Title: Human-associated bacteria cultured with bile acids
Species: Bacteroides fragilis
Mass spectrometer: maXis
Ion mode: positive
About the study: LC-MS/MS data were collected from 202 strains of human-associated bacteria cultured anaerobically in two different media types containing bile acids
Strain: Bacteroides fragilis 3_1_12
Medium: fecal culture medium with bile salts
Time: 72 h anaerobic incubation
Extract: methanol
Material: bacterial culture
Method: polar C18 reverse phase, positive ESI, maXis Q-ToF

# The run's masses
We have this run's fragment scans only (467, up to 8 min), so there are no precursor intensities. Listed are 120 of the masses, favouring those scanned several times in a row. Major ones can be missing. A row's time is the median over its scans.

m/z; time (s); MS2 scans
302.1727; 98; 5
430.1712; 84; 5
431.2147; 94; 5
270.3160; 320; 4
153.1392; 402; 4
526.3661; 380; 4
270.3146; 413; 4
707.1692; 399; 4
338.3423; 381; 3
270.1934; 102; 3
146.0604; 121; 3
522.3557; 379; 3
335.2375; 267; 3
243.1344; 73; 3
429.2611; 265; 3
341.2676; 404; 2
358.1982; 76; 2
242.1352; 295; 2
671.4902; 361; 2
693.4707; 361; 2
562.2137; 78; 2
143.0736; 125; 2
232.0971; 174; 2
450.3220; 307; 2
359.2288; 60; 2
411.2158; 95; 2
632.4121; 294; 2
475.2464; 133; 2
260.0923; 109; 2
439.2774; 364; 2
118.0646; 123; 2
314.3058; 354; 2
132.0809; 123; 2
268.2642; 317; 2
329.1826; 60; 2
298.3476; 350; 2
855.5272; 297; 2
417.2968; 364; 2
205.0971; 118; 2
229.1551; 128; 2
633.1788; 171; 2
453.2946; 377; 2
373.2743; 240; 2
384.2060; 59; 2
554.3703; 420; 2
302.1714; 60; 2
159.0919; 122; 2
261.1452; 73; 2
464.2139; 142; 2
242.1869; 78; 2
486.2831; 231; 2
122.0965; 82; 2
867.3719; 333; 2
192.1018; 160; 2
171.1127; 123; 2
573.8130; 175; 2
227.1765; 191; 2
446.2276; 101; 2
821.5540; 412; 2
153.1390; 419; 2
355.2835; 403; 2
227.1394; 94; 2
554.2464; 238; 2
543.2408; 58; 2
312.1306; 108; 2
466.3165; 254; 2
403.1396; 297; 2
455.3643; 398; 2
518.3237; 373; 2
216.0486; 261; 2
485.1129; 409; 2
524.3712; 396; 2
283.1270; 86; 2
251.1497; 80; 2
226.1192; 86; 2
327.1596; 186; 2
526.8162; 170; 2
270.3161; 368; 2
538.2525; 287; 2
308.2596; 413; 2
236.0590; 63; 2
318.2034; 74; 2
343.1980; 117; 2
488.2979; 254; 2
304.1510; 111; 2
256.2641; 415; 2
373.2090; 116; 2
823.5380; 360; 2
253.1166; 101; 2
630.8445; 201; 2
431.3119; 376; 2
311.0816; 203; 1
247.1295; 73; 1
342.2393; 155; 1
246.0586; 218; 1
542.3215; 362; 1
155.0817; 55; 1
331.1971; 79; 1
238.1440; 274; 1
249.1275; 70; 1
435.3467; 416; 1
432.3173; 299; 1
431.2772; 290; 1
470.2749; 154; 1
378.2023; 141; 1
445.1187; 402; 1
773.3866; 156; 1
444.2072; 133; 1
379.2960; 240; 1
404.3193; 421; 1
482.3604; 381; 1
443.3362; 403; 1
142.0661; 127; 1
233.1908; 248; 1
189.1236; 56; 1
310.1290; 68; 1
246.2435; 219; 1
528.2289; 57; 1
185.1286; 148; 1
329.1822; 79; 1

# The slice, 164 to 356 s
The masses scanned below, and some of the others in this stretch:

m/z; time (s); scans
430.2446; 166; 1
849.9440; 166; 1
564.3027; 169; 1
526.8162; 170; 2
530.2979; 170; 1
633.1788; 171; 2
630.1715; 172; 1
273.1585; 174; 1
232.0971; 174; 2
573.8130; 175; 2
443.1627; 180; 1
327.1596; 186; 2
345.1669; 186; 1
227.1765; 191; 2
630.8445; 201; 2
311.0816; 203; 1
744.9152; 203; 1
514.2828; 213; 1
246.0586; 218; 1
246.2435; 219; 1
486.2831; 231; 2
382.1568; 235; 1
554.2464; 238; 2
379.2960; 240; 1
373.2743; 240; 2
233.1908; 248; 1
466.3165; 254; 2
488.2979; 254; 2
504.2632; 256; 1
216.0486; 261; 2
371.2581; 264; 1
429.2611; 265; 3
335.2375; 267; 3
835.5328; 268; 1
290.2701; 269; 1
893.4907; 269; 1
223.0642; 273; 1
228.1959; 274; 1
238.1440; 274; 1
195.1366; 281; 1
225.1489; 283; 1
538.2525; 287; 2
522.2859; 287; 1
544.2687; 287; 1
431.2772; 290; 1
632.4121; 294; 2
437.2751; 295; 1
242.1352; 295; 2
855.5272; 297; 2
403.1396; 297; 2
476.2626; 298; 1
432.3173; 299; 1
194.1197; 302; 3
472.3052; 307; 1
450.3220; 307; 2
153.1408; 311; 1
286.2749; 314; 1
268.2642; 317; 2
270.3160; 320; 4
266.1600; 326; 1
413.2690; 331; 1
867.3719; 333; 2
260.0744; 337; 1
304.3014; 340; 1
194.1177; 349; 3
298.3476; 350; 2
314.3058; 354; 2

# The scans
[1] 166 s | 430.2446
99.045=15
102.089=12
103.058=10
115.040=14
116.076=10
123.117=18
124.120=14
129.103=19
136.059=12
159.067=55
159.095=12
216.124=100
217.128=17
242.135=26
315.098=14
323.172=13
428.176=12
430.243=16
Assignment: Best ion formula, uncertain: C21H36NO8+. A better scan would help confirm this.

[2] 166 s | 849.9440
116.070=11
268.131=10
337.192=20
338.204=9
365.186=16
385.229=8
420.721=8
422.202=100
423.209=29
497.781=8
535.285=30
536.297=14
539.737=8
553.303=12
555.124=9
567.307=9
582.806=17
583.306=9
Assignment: By mass alone: 116.070 C5H10NO2+.

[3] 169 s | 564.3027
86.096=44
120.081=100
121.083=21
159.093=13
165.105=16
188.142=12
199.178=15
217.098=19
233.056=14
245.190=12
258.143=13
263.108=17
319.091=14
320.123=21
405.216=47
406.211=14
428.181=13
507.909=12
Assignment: Best ion formula, uncertain: C27H42N5O8+. (p = 0.57).
Chance of each structure for C27H41N5O8 [M+H]+:
- CC(C)CC(NC(=O)C(C)NC(=O)OC(C)(C)C)C(=O)NC(CC(=O)O)C(=O)NC(Cc1ccccc1)C(N)=O, p=0.10
- not listed, p=0.90
Peaks:
- 428.181 C24H28O7+•
- 406.211 C24H28N3O3+
- 405.216 C25H29N2O3+
- 320.123 C15H18N3O5+
- 263.108 C18H15O2+
- 245.190 C17H25O+
- 233.056 C11H9N2O4+
- 217.098 C12H13N2O2+
- 188.142 C13H18N+
- 120.081 C8H10N+
- 86.096 C5H12N+

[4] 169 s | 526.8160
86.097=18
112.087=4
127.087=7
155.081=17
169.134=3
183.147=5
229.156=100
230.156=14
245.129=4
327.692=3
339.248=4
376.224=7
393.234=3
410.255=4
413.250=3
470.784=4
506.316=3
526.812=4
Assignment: By mass alone: 127.087 C6H11N2O+, 86.097 C5H12N+.

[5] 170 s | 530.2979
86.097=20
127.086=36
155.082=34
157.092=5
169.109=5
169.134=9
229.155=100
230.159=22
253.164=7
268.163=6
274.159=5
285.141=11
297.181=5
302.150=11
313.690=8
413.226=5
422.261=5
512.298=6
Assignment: Best ion formula, uncertain: C27H40N5O6+. (p = 0.77).
Chance of each structure for C27H39N5O6 [M+H]+:
- CC(C)CC(NC(=O)C1CCCN1C(=O)C(Cc1ccccc1)NC(=O)C1CCCN1C(=O)CN)C(=O)O, p=0.09
- CCC(C)C(NC(=O)C1CCCN1C(=O)C(Cc1ccccc1)NC(=O)C1CCCN1C(=O)CN)C(=O)O, p=0.07
- CC=C(NC(=O)C(C)N)C(=O)NC(Cc1ccccc1)C(=O)N1CCCC1C(=O)NC(CC(C)C)C(=O)O (in silico), p=0.04
- CCC(C)C(NC(=O)C1CCCN1C(=O)C(Cc1ccccc1)NC(=O)CNC(=O)C1CCCN1)C(=O)O (in silico), p=0.03
- not listed, p=0.77
Peaks:
- 302.150 C16H20N3O3+
- 297.181 C15H25N2O4+
- 274.159 C20H20N+
- 253.164 C11H25O6+
- 229.155 C11H21N2O3+
- 169.134 C9H17N2O+
- 169.109 C7H13N4O+
- 155.082 C7H11N2O2+
- 127.086 C6H11N2O+
- 86.097 C5H12N+

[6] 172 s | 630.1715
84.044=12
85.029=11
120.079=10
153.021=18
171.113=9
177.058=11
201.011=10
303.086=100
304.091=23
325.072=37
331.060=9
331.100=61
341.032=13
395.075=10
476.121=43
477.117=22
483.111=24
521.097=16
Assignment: By mass alone: 85.029 C4H5O2+, 84.044 C4H6NO+.

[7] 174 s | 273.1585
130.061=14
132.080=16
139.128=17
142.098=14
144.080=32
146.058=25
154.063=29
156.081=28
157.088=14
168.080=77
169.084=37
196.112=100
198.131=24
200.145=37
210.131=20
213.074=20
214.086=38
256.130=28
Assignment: Best ion formula, uncertain: C16H21N2O2+. A better scan would help confirm this.

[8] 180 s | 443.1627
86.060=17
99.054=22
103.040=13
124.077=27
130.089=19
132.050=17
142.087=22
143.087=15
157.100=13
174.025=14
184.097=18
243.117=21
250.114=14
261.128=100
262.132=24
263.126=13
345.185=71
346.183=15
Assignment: Mass differences fit H3PO4 to 345.185. By mass alone: 142.087 C7H12NO2+, 103.040 C4H7O3+, 86.060 C4H8NO+.

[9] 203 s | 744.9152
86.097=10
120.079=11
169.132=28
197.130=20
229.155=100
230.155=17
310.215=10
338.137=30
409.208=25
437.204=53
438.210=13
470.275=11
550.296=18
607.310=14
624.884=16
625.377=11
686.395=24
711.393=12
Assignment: By mass alone: 86.097 C5H12N+.

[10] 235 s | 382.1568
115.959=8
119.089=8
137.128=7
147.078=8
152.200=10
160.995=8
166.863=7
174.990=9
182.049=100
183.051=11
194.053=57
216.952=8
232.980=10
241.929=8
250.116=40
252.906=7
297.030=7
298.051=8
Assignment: Best ion formula, uncertain: C16H24N5O4S+. A better scan would help confirm this.

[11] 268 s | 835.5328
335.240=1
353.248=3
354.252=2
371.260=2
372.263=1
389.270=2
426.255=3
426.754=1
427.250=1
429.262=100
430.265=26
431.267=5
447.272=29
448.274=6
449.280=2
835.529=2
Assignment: Composition C48H76NaO10+; not identified further. (p = 0.97) Likely class: Steroids and steroid derivatives.

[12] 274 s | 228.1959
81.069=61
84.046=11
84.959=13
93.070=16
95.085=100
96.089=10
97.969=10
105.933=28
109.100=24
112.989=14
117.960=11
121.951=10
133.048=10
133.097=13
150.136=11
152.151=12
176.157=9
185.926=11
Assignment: Composition C13H26NO2+; not identified further. (p = 0.99).
Peaks:
- 95.085 C7H11+
- 93.070 C7H9+
- 81.069 C6H9+

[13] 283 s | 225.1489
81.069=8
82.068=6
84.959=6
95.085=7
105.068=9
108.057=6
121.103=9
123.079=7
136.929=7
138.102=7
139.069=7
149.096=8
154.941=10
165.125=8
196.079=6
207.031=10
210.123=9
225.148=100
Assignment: Best ion formula, uncertain: C13H21O3+.

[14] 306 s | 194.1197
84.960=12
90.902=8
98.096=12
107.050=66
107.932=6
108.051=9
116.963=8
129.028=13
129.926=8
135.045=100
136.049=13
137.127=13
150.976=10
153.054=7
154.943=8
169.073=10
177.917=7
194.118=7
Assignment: By mass alone: 107.050 C7H7O+.

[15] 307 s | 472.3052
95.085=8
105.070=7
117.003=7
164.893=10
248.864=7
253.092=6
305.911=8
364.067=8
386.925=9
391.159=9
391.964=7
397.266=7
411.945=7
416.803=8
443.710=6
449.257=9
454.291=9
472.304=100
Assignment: Composition C26H43NNaO5+; not identified further. A better scan would help confirm this.

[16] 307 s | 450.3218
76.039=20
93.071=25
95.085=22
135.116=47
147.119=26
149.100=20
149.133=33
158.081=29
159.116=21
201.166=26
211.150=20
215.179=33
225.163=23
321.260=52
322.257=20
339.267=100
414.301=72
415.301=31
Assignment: glycodeoxycholic acid, CC(CCC(=O)NCC(=O)O)C1CCC2C3CCC4CC(O)CCC4(C)C3CC(O)C12C or a close isomer (C26H43NO5, [M+H]+). (p = 0.92).
Chance of each structure for C26H43NO5 [M+H]+:
- glycodeoxycholic acid, CC(CCC(=O)NCC(=O)O)C1CCC2C3CCC4CC(O)CCC4(C)C3CC(O)C12C, p=0.45
- Glycoursodeoxycholic acid, CC(CCC(=O)NCC(=O)O)C1CCC2C3C(O)CC4CC(O)CCC4(C)C3CCC12C, p=0.11
- Glycohyodeoxycholic acid, CC(CCC(=O)NCC(=O)O)C1CCC2C3CC(O)C4CC(O)CCC4(C)C3CCC12C, p=0.05
- not listed, p=0.39
Peaks:
- 414.301 C26H40NO3+ loss of 2 H2O
- 339.267 C24H35O+
- 225.163 C17H21+
- 215.179 C16H23+
- 159.116 C12H15+
- 158.081 C7H12NO3+
- 149.133 C11H17+
- 135.116 C10H15+
- 95.085 C7H11+
- 93.071 C7H9+
- 76.039 C2H6NO2+

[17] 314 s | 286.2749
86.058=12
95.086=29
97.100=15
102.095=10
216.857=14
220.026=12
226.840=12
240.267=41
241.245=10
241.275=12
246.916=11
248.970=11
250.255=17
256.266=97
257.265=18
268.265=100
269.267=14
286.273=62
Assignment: Composition C17H36NO2+; not identified further.

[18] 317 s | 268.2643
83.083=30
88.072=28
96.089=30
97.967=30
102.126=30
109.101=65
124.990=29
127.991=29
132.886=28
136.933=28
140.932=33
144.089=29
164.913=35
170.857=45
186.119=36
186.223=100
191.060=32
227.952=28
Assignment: Best ion formula, uncertain: C17H34NO+. A better scan would help confirm this. Some main peaks are unassigned, so the spectrum may be mixed.

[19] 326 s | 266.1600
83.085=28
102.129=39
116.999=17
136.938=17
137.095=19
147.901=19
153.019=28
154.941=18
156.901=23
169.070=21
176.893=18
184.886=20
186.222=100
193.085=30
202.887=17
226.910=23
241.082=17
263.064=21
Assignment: By mass alone: 102.129 C6H16N+, 83.085 C6H11+.

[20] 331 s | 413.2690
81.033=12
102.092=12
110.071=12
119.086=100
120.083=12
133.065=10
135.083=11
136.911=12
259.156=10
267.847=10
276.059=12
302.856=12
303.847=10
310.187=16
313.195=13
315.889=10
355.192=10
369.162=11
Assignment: Best ion formula, uncertain: C26H37O4+.

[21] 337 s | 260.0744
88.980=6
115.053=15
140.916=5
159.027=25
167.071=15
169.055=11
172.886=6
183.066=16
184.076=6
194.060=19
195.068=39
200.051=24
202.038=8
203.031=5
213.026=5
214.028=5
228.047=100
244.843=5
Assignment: Ion C14H14NO2S+, likely [M+H]+ of C14H13NO2S; structure open. (p = 0.80).
Chance of each structure for C14H13NO2S [M+H]+:
- COC(=O)C1=CSC(C)c2c1[nH]c1ccccc21, p=0.11
- not listed, p=0.89
Peaks:
- 228.047 C13H10NOS+ loss of CH4O
- 195.068 C13H9NO+•
- 194.060 C13H8NO+
- 184.076 C12H10NO+ loss of C2H4OS
- 169.055 C8H11NOS+•
- 159.027 C10H7S+
- 115.053 C9H7+

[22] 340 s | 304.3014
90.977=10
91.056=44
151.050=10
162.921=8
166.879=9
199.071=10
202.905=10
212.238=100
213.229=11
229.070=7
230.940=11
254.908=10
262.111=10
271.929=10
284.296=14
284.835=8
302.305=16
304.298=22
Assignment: Composition C21H38N+; not identified further. A better scan would help confirm this.

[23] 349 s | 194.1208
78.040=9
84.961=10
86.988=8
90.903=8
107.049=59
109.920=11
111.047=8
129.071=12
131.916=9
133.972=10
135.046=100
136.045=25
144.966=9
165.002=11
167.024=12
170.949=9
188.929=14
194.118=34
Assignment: Not annotated.

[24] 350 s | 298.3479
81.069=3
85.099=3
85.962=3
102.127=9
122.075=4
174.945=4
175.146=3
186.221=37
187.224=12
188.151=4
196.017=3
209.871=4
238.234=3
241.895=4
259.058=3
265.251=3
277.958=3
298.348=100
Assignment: Best ion formula, uncertain: C20H44N+.

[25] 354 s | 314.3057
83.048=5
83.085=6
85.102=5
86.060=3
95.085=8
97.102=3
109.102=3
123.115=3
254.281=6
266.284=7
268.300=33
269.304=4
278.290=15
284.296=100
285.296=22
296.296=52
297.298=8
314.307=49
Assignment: Composition C19H40NO2+; not identified further. (p = 1.00).
Chance of each structure for C19H39NO2 [M+H]+:
- 2-amino-1-hydroxynonadecan-3-one, CCCCCCCCCCCCCCCCC(=O)C(N)CO, p=0.21
- not listed, p=0.79
Peaks:
- 314.307 C19H40NO2+ (precursor)
- 296.296 C19H38NO+ loss of H2O
- 284.296 C18H38NO+ loss of CH2O
- 268.300 C18H38N+ loss of CH2O2
- 266.284 C18H36N+ loss of CH4O2
- 95.085 C7H11+
- 85.102 C6H13+
- 83.085 C6H11+
- 83.048 C5H7O+

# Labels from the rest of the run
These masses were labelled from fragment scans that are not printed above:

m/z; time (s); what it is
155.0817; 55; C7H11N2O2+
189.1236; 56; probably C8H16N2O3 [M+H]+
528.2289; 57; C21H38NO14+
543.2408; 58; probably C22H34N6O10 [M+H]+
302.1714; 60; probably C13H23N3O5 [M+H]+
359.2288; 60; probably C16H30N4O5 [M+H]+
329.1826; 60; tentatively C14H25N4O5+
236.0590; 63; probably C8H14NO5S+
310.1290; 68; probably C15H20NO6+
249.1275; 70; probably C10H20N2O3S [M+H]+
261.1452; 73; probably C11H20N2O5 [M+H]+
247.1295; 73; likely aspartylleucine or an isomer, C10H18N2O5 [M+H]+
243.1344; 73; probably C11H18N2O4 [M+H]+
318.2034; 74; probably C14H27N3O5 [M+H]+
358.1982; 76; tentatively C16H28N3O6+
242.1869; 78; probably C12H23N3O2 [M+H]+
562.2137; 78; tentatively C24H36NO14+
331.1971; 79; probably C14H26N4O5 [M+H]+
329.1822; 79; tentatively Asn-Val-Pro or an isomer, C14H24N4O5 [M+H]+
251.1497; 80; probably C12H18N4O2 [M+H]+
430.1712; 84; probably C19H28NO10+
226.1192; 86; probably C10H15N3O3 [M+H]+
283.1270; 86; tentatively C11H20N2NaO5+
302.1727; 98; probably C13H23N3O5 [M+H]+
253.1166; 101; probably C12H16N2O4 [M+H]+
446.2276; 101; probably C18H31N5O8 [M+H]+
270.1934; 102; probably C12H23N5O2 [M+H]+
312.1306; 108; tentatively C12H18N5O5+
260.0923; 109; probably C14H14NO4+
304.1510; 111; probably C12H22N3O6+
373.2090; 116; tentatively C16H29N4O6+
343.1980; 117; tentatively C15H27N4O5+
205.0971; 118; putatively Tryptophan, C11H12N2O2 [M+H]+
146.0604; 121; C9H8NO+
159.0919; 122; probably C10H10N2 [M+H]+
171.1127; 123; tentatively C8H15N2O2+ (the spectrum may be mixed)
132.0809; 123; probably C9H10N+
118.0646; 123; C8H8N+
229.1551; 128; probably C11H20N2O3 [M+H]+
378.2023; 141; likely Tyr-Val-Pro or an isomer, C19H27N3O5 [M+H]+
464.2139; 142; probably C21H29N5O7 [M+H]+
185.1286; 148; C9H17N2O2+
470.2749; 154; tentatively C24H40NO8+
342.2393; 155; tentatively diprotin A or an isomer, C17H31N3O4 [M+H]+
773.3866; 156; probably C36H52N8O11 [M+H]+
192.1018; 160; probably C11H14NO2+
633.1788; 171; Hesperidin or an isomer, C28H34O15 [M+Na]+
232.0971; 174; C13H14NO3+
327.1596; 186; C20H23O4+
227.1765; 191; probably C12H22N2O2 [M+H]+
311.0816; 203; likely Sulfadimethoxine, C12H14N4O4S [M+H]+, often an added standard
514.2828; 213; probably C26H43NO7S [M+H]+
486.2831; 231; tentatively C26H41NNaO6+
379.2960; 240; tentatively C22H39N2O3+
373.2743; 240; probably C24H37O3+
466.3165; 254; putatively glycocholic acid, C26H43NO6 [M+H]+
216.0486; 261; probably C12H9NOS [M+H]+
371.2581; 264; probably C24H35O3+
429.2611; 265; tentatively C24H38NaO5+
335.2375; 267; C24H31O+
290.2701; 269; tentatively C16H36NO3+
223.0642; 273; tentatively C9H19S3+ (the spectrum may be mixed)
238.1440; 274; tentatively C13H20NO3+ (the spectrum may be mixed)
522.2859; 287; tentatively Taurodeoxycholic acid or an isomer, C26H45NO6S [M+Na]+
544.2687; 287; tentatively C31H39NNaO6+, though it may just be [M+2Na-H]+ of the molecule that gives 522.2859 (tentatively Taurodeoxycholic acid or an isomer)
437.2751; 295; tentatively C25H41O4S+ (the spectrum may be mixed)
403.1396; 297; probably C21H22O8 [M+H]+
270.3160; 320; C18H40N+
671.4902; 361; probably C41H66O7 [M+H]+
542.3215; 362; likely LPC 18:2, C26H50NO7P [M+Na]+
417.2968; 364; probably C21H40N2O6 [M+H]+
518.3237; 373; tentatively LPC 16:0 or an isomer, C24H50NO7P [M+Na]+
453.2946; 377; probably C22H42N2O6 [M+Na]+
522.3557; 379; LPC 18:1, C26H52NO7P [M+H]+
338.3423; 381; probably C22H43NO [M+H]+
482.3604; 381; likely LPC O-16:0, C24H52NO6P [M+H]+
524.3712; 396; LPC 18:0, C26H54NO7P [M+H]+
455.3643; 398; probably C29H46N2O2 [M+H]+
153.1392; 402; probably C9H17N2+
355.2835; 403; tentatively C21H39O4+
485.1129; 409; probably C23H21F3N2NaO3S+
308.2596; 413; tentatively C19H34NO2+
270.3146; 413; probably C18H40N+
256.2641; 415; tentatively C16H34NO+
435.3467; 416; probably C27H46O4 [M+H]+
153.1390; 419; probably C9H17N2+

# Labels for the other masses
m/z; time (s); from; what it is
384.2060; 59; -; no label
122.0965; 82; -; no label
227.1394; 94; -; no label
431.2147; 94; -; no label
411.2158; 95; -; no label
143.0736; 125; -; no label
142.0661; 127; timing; probably [M+H-NH3]+ of the molecule that gives 159.0919 (C10H10N2)
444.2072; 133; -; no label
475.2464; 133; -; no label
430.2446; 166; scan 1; tentatively C21H36NO8+
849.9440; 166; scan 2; no label
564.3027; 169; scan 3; tentatively C27H42N5O8+
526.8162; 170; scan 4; no label
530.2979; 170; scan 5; tentatively C27H40N5O6+
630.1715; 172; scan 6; no label
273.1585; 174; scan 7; tentatively C16H21N2O2+
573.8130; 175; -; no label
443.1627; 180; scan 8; no label
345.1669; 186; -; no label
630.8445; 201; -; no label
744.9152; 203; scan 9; no label
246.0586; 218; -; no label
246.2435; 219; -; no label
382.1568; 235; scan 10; tentatively C16H24N5O4S+
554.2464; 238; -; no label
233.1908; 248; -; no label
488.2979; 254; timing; probably [M+Na]+ of the molecule that gives 466.3165 (putatively glycocholic acid)
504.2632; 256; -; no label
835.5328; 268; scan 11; C48H76NaO10+
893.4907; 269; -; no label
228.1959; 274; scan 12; C13H26NO2+
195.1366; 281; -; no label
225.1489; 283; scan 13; tentatively C13H21O3+
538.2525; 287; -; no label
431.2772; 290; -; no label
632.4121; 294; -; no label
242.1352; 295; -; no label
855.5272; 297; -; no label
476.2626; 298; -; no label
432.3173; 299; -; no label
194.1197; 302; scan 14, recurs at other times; no label (perhaps background, or a peak's tail)
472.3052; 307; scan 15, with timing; probably [M+Na]+ of the molecule that gives 450.3220 (glycodeoxycholic acid or an isomer)
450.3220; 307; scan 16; glycodeoxycholic acid or an isomer, C26H43NO5 [M+H]+
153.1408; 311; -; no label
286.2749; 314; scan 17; probably C17H36NO2+
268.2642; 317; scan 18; tentatively C17H34NO+ (the spectrum may be mixed)
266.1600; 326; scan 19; no label
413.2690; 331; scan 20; tentatively C26H37O4+
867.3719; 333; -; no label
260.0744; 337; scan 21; probably C14H13NO2S [M+H]+
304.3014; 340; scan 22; probably C21H38N+
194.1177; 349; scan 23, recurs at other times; no label (perhaps background, or a peak's tail)
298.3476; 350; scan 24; tentatively C20H44N+
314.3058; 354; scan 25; C19H40NO2+
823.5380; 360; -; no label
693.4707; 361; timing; probably [M+Na]+ of the molecule that gives 671.4902 (C41H66O7)
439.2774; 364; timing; probably [M+Na]+ of the molecule that gives 417.2968 (C21H40N2O6)
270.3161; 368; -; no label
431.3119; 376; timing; probably [M+H]+ of the molecule that gives 453.2946 (C22H42N2O6)
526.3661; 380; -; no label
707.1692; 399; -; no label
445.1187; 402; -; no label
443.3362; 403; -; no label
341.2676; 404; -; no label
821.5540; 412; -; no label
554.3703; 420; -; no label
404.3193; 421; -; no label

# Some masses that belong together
- At 122 s, 2 masses probably come from one molecule, C10H10N2: 159.0919 [M+H]+ and 142.0661 [M+H-NH3]+.
- At 254 s, 2 masses probably come from one molecule, putatively glycocholic acid (C26H43NO6): 466.3165 [M+H]+ and 488.2979 [M+Na]+.
- At 307 s, 2 masses probably come from one molecule, glycodeoxycholic acid or an isomer (C26H43NO5): 450.3220 [M+H]+ and 472.3052 [M+Na]+.
- At 361 s, 2 masses probably come from one molecule, C41H66O7: 671.4902 [M+H]+ and 693.4707 [M+Na]+.
- At 364 s, 2 masses probably come from one molecule, C21H40N2O6: 417.2968 [M+H]+ and 439.2774 [M+Na]+.
- At 377 s, 2 masses probably come from one molecule, C22H42N2O6: 453.2946 [M+Na]+ and 431.3119 [M+H]+.